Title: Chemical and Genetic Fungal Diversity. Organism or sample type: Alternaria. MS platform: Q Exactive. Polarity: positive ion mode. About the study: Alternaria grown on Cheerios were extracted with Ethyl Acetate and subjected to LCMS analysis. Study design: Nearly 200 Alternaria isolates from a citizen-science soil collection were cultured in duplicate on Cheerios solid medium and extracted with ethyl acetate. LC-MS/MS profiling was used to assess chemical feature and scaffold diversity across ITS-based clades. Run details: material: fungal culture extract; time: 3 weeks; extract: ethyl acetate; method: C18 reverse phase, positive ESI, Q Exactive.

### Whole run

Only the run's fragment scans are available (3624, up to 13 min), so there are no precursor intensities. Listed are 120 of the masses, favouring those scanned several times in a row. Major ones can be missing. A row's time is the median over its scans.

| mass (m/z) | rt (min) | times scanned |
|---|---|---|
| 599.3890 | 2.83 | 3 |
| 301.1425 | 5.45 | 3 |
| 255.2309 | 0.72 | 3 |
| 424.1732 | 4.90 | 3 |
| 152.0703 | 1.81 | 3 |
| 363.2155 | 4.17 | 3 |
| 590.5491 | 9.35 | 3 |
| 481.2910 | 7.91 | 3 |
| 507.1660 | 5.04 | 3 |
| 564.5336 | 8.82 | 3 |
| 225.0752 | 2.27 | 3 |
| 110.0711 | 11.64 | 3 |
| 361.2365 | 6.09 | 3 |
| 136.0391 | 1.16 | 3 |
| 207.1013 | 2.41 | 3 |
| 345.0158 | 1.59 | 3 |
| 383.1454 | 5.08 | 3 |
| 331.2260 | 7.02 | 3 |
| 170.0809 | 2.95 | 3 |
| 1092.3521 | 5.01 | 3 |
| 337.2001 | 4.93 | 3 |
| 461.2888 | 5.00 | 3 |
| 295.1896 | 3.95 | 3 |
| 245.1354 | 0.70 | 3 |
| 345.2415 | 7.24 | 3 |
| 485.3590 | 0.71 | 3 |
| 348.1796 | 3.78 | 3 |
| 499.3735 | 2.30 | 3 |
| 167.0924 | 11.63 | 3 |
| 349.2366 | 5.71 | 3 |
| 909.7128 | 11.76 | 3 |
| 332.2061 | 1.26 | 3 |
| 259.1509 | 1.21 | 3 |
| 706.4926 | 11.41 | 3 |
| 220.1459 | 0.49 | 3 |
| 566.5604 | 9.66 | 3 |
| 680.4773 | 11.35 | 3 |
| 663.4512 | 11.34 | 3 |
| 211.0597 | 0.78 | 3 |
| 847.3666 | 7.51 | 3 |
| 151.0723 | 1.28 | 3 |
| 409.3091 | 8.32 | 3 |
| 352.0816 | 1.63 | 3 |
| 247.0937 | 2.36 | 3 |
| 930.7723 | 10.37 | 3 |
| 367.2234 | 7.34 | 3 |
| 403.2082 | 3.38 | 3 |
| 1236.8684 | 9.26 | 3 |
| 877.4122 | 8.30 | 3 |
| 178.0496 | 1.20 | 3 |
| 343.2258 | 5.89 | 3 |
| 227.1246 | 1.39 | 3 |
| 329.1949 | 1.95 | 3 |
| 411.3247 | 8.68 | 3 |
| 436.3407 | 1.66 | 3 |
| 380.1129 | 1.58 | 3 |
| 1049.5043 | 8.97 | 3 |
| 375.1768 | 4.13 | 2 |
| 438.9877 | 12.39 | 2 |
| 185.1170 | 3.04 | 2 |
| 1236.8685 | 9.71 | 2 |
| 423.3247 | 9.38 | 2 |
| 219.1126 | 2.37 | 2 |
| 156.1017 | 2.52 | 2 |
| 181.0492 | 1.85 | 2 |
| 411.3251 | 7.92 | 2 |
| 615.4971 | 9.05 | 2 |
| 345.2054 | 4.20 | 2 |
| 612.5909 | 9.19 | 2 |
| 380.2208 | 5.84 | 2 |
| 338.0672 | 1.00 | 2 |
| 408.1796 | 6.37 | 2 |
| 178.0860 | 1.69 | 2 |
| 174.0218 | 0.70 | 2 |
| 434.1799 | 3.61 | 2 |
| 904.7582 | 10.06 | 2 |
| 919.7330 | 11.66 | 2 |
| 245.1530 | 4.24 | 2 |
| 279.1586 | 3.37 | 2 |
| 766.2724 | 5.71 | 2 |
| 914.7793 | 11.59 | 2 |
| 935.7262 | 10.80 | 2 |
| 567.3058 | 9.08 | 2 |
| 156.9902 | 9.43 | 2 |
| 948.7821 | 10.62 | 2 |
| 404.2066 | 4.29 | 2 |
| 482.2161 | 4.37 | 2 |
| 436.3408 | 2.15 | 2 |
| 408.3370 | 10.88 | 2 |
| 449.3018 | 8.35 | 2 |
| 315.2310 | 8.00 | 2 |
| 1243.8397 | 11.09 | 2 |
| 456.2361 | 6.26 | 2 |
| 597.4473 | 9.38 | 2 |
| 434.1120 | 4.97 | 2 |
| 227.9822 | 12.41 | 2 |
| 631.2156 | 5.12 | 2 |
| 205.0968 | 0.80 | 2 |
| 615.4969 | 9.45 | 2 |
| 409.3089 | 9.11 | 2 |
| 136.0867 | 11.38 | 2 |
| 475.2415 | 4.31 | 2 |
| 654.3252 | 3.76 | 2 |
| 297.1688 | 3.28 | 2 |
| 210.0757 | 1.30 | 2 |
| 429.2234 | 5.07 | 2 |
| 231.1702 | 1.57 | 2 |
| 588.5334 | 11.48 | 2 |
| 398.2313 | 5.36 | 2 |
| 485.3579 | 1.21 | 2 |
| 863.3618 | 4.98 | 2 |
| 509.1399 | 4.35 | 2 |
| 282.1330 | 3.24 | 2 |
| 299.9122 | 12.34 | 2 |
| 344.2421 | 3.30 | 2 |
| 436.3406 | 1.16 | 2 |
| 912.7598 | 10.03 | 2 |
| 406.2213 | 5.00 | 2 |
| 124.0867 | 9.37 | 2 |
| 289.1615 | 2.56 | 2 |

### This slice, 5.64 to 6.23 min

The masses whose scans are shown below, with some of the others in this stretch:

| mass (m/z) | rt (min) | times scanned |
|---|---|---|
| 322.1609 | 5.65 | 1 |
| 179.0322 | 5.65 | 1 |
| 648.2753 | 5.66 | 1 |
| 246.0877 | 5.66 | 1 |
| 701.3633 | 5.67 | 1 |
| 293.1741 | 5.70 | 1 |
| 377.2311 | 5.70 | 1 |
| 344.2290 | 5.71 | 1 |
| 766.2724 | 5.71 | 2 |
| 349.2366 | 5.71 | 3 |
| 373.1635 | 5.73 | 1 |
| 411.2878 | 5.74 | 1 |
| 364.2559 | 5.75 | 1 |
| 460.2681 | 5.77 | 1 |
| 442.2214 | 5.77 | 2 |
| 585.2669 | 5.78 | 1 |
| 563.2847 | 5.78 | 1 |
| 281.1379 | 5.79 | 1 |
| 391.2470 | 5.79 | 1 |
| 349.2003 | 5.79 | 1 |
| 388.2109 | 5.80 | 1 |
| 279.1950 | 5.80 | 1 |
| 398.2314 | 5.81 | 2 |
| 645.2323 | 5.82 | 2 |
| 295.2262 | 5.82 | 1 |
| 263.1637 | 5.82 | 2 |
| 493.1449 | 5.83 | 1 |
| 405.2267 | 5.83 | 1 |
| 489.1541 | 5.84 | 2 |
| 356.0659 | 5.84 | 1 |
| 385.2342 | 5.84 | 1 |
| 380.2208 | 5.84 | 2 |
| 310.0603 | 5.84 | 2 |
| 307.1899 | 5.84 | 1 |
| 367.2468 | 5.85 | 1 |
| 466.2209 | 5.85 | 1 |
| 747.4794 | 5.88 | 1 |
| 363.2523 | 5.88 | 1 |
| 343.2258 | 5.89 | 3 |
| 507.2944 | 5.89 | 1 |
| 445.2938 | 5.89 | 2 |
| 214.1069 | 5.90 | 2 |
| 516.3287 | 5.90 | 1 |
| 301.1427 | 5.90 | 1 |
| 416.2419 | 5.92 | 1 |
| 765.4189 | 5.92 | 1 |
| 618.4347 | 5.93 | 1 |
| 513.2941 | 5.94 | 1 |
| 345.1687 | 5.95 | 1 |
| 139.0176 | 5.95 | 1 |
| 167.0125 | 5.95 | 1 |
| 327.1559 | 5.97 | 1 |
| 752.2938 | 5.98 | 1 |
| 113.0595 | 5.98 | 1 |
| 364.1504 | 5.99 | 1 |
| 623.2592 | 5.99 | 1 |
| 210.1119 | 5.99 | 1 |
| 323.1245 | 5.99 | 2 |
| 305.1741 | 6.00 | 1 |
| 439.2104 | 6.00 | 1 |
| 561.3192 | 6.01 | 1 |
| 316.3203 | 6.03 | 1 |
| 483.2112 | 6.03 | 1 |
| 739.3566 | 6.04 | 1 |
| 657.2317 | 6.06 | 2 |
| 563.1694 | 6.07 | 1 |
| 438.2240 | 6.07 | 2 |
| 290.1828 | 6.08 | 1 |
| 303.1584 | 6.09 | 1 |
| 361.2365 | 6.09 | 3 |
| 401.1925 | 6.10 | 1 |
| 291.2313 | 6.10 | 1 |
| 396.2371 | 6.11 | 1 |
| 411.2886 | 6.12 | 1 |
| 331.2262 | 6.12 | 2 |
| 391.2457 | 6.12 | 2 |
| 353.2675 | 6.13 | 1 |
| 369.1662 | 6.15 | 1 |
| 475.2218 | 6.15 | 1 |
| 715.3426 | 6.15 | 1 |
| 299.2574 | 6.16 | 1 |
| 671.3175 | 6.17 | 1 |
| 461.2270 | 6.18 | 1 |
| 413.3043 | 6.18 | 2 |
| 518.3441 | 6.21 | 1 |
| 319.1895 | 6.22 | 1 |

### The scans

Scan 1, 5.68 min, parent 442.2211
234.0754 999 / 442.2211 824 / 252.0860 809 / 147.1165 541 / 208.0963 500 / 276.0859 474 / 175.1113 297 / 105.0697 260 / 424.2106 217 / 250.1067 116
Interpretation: The ion is C25H32NO6+. Estimated probability 0.99.
Peak formulas, by exact mass:
442.2211 = precursor
424.2106 = C25H30NO5+ loss of H2O
276.0859 = C14H14NO5+ loss of C11H18O
252.0860 = C12H14NO5+ loss of C13H18O
250.1067 = C13H16NO4+ loss of C12H16O2
234.0754 = C12H12NO4+
208.0963 = C11H14NO3+
175.1113 = C12H15O+
147.1165 = C11H15+
105.0697 = C8H9+

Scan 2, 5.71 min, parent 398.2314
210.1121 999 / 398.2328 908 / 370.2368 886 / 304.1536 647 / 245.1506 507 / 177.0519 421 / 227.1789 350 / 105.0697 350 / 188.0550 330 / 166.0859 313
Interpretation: Ion C24H32NO4+, likely [M+H]+ of C24H31NO4; structure open. Estimated probability 0.95.
Ranked candidates for C24H31NO4 [M+H]+:
0.10 Altercrasin E, CC=CC1C=C2C=CC3CC(C)CCC3C2(C)C(=O)C12C(=O)NC(C(C)O)C2=O
0.10 CC=CC=CC1C=CC2CC(C)C=CC2C1(C)C(O)=C1C(=O)NC(C(C)O)C1=O (in silico)
0.80 something else
Peak formulas, by exact mass:
398.2328 = precursor
370.2368 = C23H32NO3+ loss of CO
304.1536 = C17H22NO4+ loss of C7H10
227.1789 = C17H23+ loss of C7H9NO4
210.1121 = C11H16NO3+ loss of C13H16O
166.0859 = C9H12NO2+
105.0697 = C8H9+

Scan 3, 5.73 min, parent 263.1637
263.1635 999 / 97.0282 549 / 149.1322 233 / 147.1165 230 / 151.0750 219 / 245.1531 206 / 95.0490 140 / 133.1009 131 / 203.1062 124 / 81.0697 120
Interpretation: Ion C16H23O3+, likely [M+H]+ of C16H22O3; structure open. Estimated probability 0.75.
Peak formulas, by exact mass:
263.1635 = precursor
245.1531 = C16H21O2+ loss of H2O
203.1062 = C13H15O2+ loss of C3H8O
151.0750 = C9H11O2+ loss of C7H12O
149.1322 = C11H17+ loss of C5H6O3
147.1165 = C11H15+ loss of C5H8O3
133.1009 = C10H13+ loss of C6H10O3
97.0282 = C5H5O2+ loss of C11H18O
95.0490 = C6H7O+ loss of C10H16O2
81.0697 = C6H9+ loss of C10H14O3

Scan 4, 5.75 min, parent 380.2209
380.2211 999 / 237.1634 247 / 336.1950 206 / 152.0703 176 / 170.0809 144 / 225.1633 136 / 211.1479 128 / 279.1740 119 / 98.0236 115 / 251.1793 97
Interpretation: The ion is C24H30NO3+. Estimated probability 0.97.
Peak formulas, by exact mass:
380.2211 = precursor
336.1950 = C22H26NO2+ loss of C2H4O
279.1740 = C20H23O+ loss of C4H7NO2
251.1793 = C19H23+ loss of C5H7NO3
237.1634 = C18H21+ loss of C6H9NO3
225.1633 = C17H21+ loss of C7H9NO3
211.1479 = C16H19+ loss of C8H11NO3
170.0809 = C8H12NO3+
152.0703 = C8H10NO2+
98.0236 = C4H4NO2+

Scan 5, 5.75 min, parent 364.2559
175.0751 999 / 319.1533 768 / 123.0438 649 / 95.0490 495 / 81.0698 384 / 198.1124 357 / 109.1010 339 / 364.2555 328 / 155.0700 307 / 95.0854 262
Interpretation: Small ions: 155.0700 C8H11O3+, 123.0438 C7H7O2+, 109.1010 C8H13+, 95.0854 C7H11+, 95.0490 C6H7O+, 81.0698 C6H9+.

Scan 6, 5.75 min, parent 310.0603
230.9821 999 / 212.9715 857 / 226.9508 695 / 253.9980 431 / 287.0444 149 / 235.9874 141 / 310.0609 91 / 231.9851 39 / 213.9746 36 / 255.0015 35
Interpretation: Reads as inorganic or metal-containing ion. Estimated probability 0.80.

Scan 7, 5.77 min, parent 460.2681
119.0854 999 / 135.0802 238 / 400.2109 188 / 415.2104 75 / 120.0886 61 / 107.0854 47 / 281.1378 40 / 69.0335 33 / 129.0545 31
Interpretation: Best ion formula, uncertain: C26H38NO6+. This scan alone may not settle the call. Estimated probability 0.81.
Peak formulas, by exact mass:
415.2104 = C24H31O6+ loss of C2H7N
400.2109 = C23H30NO5+ loss of C3H8O
135.0802 = C9H11O+
119.0854 = C9H11+
107.0854 = C8H11+

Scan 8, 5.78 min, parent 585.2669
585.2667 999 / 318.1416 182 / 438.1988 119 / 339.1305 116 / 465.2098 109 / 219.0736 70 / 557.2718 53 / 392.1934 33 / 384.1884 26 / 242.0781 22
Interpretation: Ion C31H38N4NaO6+, likely [M+Na]+ of C31H38N4O6; structure open. This scan alone may not settle the call. Estimated probability 0.91.
Peak formulas, by exact mass:
585.2667 = precursor
557.2718 = C30H38N4NaO5+ loss of CO
465.2098 = C23H30N4NaO5+ loss of C8H8O
438.1988 = C22H29N3NaO5+ loss of C9H9NO
392.1934 = C21H27N3NaO3+ loss of C10H11NO3
384.1884 = C19H27N3NaO4+
318.1416 = C14H21N3NaO4+
242.0781 = C12H13NNaO3+
219.0736 = C9H12N2NaO3+

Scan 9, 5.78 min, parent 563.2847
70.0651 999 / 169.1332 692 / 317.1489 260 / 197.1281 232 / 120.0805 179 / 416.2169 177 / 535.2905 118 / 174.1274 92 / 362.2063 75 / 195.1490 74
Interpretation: Appears at about the same time as scan 8, and together they fit one molecule, C31H38N4O6, as [M+Na]+ there and [M+H]+ here. Without that clue: Neutral losses: CO to 535.2905. Small ions: 174.1274 C12H16N+, 169.1332 C9H17N2O+, 120.0805 C8H10N+, 70.0651 C4H8N+. Ranked ion formulas (unconfirmed): C31H39N4O6+, score 0.20.

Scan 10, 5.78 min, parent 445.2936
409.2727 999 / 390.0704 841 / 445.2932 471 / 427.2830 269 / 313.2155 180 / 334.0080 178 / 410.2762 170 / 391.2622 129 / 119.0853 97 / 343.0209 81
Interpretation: Ion C27H41O5+, likely [M+H]+ of C27H40O5; structure open. Estimated probability 0.78.
Peak formulas, by exact mass:
445.2932 = precursor
427.2830 = C27H39O4+ loss of H2O
409.2727 = C27H37O3+ loss of 2 H2O
391.2622 = C27H35O2+ loss of 3 H2O
313.2155 = C21H29O2+ loss of C6H12O3
119.0853 = C9H11+

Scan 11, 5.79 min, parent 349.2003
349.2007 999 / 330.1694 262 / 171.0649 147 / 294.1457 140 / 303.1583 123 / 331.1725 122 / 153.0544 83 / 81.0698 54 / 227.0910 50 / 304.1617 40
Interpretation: Ion C20H29O5+, likely [M+H]+ of C20H28O5; structure open. Estimated probability 0.82.
Peak formulas, by exact mass:
349.2007 = precursor
303.1583 = C18H23O4+ loss of C2H6O
294.1457 = C16H22O5+•
227.0910 = C11H15O5+ loss of C9H14
171.0649 = C8H11O4+ loss of C12H18O
153.0544 = C8H9O3+ loss of C12H20O2
81.0698 = C6H9+

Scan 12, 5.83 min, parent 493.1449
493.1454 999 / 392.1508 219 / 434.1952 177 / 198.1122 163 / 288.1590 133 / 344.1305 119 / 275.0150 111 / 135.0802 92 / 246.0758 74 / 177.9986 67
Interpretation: Small ions: 135.0802 C9H11O+.

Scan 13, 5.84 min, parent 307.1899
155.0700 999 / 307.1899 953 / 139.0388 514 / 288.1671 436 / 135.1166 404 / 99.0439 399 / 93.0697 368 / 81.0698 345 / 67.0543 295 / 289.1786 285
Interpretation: Ion C18H27O4+, likely [M+H]+ of C18H26O4; structure open. Estimated probability 0.70.
Ranked candidates for C18H26O4 [M+H]+:
0.14 CC=CC=CCCCCC(O)Cc1cc(OC)c(C)c(=O)o1
0.86 something else
Peak formulas, by exact mass:
307.1899 = precursor
289.1786 = C18H25O3+ loss of H2O
155.0700 = C8H11O3+ loss of C10H16O
139.0388 = C7H7O3+ loss of C11H20O
135.1166 = C10H15+ loss of C8H12O4
99.0439 = C5H7O2+
93.0697 = C7H9+
81.0698 = C6H9+
67.0543 = C5H7+

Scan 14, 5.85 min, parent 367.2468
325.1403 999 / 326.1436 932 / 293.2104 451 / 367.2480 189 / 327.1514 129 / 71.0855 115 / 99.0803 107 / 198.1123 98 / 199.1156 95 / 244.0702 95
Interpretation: The ion is C21H35O5+. This scan alone may not settle the call. Some main peaks are unassigned, so the spectrum may be mixed.

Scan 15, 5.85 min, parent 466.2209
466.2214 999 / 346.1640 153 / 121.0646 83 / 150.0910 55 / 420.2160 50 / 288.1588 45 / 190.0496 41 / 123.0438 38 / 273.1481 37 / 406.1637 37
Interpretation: Ion C27H32NO6+, likely [M+H]+ of C27H31NO6; structure open. Estimated probability 0.84.
Peak formulas, by exact mass:
466.2214 = precursor
420.2160 = C26H30NO4+ loss of CH2O2
406.1637 = C24H24NO5+ loss of C3H8O
346.1640 = C19H24NO5+ loss of C8H8O
288.1588 = C17H22NO3+ loss of C10H10O3
273.1481 = C17H21O3+ loss of C10H11NO3
190.0496 = C10H8NO3+
150.0910 = C9H12NO+
123.0438 = C7H7O2+
121.0646 = C8H9O+

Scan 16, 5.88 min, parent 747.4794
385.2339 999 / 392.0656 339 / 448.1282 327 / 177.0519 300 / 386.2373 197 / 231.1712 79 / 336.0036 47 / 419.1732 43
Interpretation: Best ion formula, uncertain: C44H68NaO8+. Estimated probability 0.84. Class: Prenol lipids.
Peak formulas, by exact mass:
385.2339 = C22H34NaO4+
231.1712 = C14H24NaO+
177.0519 = C8H10NaO3+

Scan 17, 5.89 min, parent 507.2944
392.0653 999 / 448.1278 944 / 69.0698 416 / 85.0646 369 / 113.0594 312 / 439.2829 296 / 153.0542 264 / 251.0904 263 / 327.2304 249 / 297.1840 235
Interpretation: Best ion formula, uncertain: C28H43O8+. This scan alone may not settle the call. Estimated probability 0.87.
Peak formulas, by exact mass:
327.2304 = C22H31O2+ loss of C6H12O6
297.1840 = C20H25O2+
251.0904 = C13H15O5+
153.0542 = C8H9O3+
113.0594 = C6H9O2+
85.0646 = C5H9O+
69.0698 = C5H9+

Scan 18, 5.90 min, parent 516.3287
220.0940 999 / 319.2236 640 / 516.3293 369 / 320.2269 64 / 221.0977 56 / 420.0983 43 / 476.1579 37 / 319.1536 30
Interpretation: Ion C28H47NNaO6+, likely [M+Na]+ of C28H47NO6; structure open. Estimated probability 0.81.
Peak formulas, by exact mass:
516.3293 = precursor
319.2236 = C18H32NaO3+ loss of C10H15NO3
220.0940 = C10H15NNaO3+

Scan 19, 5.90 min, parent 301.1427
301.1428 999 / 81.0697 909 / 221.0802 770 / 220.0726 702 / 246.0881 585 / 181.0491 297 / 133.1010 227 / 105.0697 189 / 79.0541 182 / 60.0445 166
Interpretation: The ion is C18H21O4+. Estimated probability 0.94.
Peak formulas, by exact mass:
301.1428 = precursor
246.0881 = C14H14O4+•
221.0802 = C12H13O4+ loss of C6H8
220.0726 = C12H12O4+•
181.0491 = C9H9O4+ loss of C9H12
133.1010 = C10H13+ loss of C8H8O4
105.0697 = C8H9+ loss of C10H12O4
81.0697 = C6H9+
79.0541 = C6H7+

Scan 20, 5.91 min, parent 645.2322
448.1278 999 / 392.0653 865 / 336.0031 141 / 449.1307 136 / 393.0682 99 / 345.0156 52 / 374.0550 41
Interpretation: Best ion formula, uncertain: C33H39O13+. What was isolated is the M+2 isotope of that ion.

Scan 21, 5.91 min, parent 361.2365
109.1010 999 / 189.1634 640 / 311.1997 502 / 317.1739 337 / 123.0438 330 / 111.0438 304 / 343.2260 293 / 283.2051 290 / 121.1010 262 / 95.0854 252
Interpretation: The ion is C22H33O4+. Estimated probability 1.00. Class: Prenol lipids.
Peak formulas, by exact mass:
343.2260 = C22H31O3+ loss of H2O
317.1739 = C19H25O4+ loss of C3H8
311.1997 = C21H27O2+
283.2051 = C20H27O+ loss of C2H6O3
189.1634 = C14H21+ loss of C8H12O4
123.0438 = C7H7O2+
121.1010 = C9H13+
111.0438 = C6H7O2+
109.1010 = C8H13+
95.0854 = C7H11+

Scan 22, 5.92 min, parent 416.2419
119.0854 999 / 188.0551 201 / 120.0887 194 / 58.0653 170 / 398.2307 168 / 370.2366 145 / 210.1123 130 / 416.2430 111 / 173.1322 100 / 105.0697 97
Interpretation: Ion C24H34NO5+, likely [M+H]+ of C24H33NO5; structure open. Estimated probability 0.88.
Peak formulas, by exact mass:
416.2430 = precursor
398.2307 = C24H32NO4+ loss of H2O
370.2366 = C23H32NO3+ loss of CH2O2
210.1123 = C11H16NO3+
188.0551 = C7H10NO5+
173.1322 = C13H17+
119.0854 = C9H11+
105.0697 = C8H9+
58.0653 = C3H8N+

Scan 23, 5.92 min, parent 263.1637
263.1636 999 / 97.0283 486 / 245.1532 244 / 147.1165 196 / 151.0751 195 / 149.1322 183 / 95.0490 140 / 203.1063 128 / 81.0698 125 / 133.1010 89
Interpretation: Ion C16H23O3+, likely [M+H]+ of C16H22O3; structure open. Estimated probability 0.75.
Peak formulas, by exact mass:
263.1636 = precursor
245.1532 = C16H21O2+ loss of H2O
203.1063 = C13H15O2+ loss of C3H8O
151.0751 = C9H11O2+ loss of C7H12O
149.1322 = C11H17+ loss of C5H6O3
147.1165 = C11H15+ loss of C5H8O3
133.1010 = C10H13+ loss of C6H10O3
97.0283 = C5H5O2+ loss of C11H18O
95.0490 = C6H7O+ loss of C10H16O2
81.0698 = C6H9+ loss of C10H14O3

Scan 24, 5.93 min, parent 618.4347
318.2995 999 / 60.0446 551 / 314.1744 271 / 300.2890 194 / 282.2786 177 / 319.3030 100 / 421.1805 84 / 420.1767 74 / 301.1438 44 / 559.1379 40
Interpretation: Best ion formula, uncertain: C36H60NO7+. Estimated probability 0.65.
Peak formulas, by exact mass:
318.2995 = C18H40NO3+
314.1744 = C19H24NO3+
301.1438 = C18H21O4+
300.2890 = C18H38NO2+
282.2786 = C18H36NO+
60.0446 = C2H6NO+

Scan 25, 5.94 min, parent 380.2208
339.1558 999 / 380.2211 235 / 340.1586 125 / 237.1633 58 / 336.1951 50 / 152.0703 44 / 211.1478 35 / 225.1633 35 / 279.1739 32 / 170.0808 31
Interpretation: The ion is C24H30NO3+. This scan alone may not settle the call. Some main peaks are unassigned, so the spectrum may be mixed.

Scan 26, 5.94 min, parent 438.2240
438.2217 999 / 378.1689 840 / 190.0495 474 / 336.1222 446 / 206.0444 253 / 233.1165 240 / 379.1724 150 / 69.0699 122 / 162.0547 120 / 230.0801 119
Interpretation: Ion C24H33NNaO5+, likely [M+Na]+ of C24H33NO5; structure open. Another ion of the same compound would help confirm this. Estimated probability 0.81.
Peak formulas, by exact mass:
438.2217 = precursor
233.1165 = C14H17O3+
230.0801 = C13H12NO3+
206.0444 = C10H8NO4+
190.0495 = C10H8NO3+
162.0547 = C9H8NO2+
69.0699 = C5H9+

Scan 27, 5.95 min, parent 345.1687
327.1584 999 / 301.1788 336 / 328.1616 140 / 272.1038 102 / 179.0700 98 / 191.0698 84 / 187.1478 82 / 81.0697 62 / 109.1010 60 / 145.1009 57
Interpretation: The ion is C20H25O5+. Estimated probability 1.00.
Peak formulas, by exact mass:
327.1584 = C20H23O4+ loss of H2O
301.1788 = C19H25O3+ loss of CO2
272.1038 = C16H16O4+•
191.0698 = C11H11O3+ loss of C9H14O2
187.1478 = C14H19+ loss of C6H6O5
179.0700 = C10H11O3+ loss of C10H14O2
145.1009 = C11H13+
109.1010 = C8H13+
81.0697 = C6H9+

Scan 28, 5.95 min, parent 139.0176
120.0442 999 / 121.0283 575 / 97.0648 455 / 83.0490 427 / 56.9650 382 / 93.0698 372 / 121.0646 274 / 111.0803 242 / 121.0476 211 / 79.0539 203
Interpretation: Unknown.

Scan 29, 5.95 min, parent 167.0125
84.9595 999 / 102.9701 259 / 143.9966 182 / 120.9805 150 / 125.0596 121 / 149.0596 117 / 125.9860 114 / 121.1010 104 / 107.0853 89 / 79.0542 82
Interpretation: Reads as inorganic or metal-containing ion. Estimated probability 0.80.

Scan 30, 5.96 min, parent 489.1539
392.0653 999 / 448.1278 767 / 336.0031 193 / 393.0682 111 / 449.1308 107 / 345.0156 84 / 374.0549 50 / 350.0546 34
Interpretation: Unassigned.

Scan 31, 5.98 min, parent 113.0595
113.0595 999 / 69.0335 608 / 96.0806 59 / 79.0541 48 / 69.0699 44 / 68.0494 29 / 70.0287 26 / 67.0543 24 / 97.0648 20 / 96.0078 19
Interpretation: The ion is C6H9O2+. Possibly formed in the source. Estimated probability 1.00.
Peak formulas, by exact mass:
113.0595 = precursor
69.0699 = C5H9+ loss of CO2
69.0335 = C4H5O+ loss of C2H4O

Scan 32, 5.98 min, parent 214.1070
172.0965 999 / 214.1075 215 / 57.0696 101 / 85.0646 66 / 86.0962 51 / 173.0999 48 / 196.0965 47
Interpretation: The ion is C10H16NO4+. Possibly formed in the source. Estimated probability 1.00.
Peak formulas, by exact mass:
214.1075 = precursor
196.0965 = C10H14NO3+ loss of H2O
172.0965 = C8H14NO3+ loss of C2H2O
86.0962 = C5H12N+ loss of C5H4O4
85.0646 = C5H9O+ loss of C5H7NO3
57.0696 = C4H9+ loss of C6H7NO4

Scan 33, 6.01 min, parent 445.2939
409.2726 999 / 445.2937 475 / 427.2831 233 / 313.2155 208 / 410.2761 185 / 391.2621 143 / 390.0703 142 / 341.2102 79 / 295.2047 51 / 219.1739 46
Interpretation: The ion is C27H41O5+. Estimated probability 1.00.
Peak formulas, by exact mass:
445.2937 = precursor
427.2831 = C27H39O4+ loss of H2O
409.2726 = C27H37O3+ loss of 2 H2O
391.2621 = C27H35O2+ loss of 3 H2O
341.2102 = C22H29O3+ loss of C5H12O2
313.2155 = C21H29O2+ loss of C6H12O3
295.2047 = C21H27O+ loss of C6H14O4
219.1739 = C15H23O+

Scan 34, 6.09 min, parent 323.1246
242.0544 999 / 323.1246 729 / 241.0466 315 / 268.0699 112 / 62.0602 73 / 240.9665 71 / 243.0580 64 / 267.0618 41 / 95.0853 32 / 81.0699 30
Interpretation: Ion C18H20NaO4+, likely [M+Na]+ of C18H20O4; structure open. Estimated probability 0.88.
Peak formulas, by exact mass:
323.1246 = precursor
268.0699 = C14H13NaO4+•
267.0618 = C14H12NaO4+ loss of C4H8
242.0544 = C12H11NaO4+•
241.0466 = C12H10NaO4+ loss of C6H10

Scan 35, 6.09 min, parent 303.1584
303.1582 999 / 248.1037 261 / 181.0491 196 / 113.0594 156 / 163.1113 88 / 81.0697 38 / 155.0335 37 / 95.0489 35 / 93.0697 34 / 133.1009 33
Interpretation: The ion is C18H23O4+. Estimated probability 0.98.
Peak formulas, by exact mass:
303.1582 = precursor
248.1037 = C14H16O4+•
181.0491 = C9H9O4+ loss of C9H14
163.1113 = C11H15O+ loss of C7H8O3
155.0335 = C7H7O4+ loss of C11H16
133.1009 = C10H13+ loss of C8H10O4
113.0594 = C6H9O2+ loss of C12H14O2
95.0489 = C6H7O+
93.0697 = C7H9+
81.0697 = C6H9+

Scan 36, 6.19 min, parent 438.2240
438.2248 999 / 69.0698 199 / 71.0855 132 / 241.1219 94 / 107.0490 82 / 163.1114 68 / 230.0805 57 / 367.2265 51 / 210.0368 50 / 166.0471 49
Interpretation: Ion C24H33NNaO5+, likely [M+Na]+ of C24H33NO5; structure open. Estimated probability 0.93.
Peak formulas, by exact mass:
438.2248 = precursor
367.2265 = C24H31O3+ loss of H2NNaO2
241.1219 = C16H17O2+ loss of C8H16NNaO3
230.0805 = C13H12NO3+
210.0368 = C7H9NNaO5+
166.0471 = C6H9NNaO3+
163.1114 = C11H15O+
107.0490 = C7H7O+
71.0855 = C5H11+
69.0698 = C5H9+

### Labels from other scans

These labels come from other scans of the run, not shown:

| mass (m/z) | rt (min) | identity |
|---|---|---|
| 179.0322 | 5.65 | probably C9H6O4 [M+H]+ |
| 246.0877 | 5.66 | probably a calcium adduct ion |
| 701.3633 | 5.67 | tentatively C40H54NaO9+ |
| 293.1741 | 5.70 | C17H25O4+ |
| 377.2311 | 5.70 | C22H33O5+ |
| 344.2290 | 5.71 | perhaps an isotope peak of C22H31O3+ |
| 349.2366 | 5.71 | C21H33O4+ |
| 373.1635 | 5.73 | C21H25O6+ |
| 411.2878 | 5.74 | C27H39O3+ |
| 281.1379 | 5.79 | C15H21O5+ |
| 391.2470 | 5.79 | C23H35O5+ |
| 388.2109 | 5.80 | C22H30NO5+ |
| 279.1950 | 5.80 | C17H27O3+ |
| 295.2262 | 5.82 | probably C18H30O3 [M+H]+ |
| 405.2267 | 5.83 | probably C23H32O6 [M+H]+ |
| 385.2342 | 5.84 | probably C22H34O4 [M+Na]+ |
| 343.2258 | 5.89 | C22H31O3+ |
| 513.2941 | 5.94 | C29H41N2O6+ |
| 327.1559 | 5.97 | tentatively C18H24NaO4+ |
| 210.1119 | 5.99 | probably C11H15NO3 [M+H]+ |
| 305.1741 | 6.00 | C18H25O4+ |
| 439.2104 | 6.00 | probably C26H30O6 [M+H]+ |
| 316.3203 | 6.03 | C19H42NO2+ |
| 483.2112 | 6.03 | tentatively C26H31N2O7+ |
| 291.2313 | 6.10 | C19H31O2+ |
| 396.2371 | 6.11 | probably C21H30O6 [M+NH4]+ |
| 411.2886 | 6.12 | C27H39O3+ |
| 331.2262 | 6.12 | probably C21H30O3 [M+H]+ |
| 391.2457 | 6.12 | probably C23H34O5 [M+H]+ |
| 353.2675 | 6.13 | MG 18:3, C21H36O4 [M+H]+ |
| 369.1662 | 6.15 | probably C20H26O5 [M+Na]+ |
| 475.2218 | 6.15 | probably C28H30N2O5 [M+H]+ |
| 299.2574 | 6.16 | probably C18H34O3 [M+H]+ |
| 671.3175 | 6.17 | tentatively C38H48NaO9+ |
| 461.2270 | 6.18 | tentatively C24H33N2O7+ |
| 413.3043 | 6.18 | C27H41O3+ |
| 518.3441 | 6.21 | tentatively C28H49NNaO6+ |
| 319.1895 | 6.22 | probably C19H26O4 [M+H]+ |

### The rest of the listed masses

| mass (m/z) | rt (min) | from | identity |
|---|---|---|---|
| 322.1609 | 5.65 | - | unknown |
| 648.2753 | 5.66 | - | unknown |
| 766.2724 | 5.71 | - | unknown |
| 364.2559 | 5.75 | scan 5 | unknown |
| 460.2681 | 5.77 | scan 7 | tentatively C26H38NO6+ |
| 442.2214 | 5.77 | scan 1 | C25H32NO6+ |
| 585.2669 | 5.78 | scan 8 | probably C31H38N4O6 [M+Na]+ |
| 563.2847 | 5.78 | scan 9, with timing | probably [M+H]+ of the molecule that gives 585.2669 (C31H38N4O6) |
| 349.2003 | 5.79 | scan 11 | probably C20H28O5 [M+H]+ |
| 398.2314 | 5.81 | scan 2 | probably C24H31NO4 [M+H]+ |
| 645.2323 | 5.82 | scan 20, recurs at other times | perhaps an isotope peak of C33H39O13+ (perhaps background, or a peak's tail) |
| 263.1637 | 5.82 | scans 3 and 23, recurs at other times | probably C16H22O3 [M+H]+ (perhaps background, or a peak's tail) |
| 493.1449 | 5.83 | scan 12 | unknown |
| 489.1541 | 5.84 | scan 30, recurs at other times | unknown (perhaps background, or a peak's tail) |
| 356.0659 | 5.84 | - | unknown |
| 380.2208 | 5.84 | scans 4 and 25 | C24H30NO3+ |
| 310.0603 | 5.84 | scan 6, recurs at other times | probably an inorganic or metal-containing ion (perhaps background, or a peak's tail) |
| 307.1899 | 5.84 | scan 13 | probably C18H26O4 [M+H]+ |
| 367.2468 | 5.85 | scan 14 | probably C21H35O5+ (the spectrum may be mixed) |
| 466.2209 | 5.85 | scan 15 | probably C27H31NO6 [M+H]+ |
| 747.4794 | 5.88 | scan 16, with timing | probably [2M+Na]+ of the molecule that gives 385.2342 (C22H34O4) |
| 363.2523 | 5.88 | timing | probably [M+H]+ of the molecule that gives 385.2342 (C22H34O4) |
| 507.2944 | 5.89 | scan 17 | tentatively C28H43O8+ |
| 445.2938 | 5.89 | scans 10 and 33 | probably C27H40O5 [M+H]+ |
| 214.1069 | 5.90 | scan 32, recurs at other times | C10H16NO4+ (perhaps background, or a peak's tail) |
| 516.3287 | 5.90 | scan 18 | probably C28H47NO6 [M+Na]+ |
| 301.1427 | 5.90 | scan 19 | C18H21O4+ |
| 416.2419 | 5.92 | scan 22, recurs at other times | probably C24H33NO5 [M+H]+ (perhaps background, or a peak's tail) |
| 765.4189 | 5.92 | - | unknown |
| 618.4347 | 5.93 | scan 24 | tentatively C36H60NO7+ |
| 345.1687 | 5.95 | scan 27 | C20H25O5+ |
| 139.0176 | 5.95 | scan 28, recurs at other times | unknown (perhaps background, or a peak's tail) |
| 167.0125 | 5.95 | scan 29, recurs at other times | probably an inorganic or metal-containing ion (perhaps background, or a peak's tail) |
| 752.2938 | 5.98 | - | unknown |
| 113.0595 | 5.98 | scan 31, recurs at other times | C6H9O2+ (perhaps background, or a peak's tail) |
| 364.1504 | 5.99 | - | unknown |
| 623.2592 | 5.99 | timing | probably [2M+Na]+ of the molecule that gives 323.1245 (C18H20O4) |
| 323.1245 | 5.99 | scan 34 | probably C18H20O4 [M+Na]+ |
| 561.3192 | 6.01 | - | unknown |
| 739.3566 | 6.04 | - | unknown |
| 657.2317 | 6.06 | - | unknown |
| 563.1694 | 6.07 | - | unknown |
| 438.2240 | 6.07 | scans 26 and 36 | probably C24H33NO5 [M+Na]+ |
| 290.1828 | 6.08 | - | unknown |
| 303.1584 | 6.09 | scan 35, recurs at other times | C18H23O4+ (perhaps background, or a peak's tail) |
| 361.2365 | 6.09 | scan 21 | C22H33O4+ |
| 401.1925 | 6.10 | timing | probably [M+Na]+ of the molecule that gives 396.2371 (C21H30O6) |
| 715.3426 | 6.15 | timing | probably [2M+Na]+ of the molecule that gives 369.1662 (C20H26O5) |

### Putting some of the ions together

- At 5.78 min, 2 masses probably come from one molecule, C31H38N4O6: 585.2669 [M+Na]+ and 563.2847 [M+H]+.
- At 5.84 min, 3 masses probably come from one molecule, C22H34O4: 385.2342 [M+Na]+, 363.2523 [M+H]+ and 747.4794 [2M+Na]+.
- At 5.99 min, 2 masses probably come from one molecule, C18H20O4: 323.1245 [M+Na]+ and 623.2592 [2M+Na]+.
- At 6.11 min, 2 masses probably come from one molecule, C21H30O6: 396.2371 [M+NH4]+ and 401.1925 [M+Na]+.
- At 6.15 min, 2 masses probably come from one molecule, C20H26O5: 369.1662 [M+Na]+ and 715.3426 [2M+Na]+.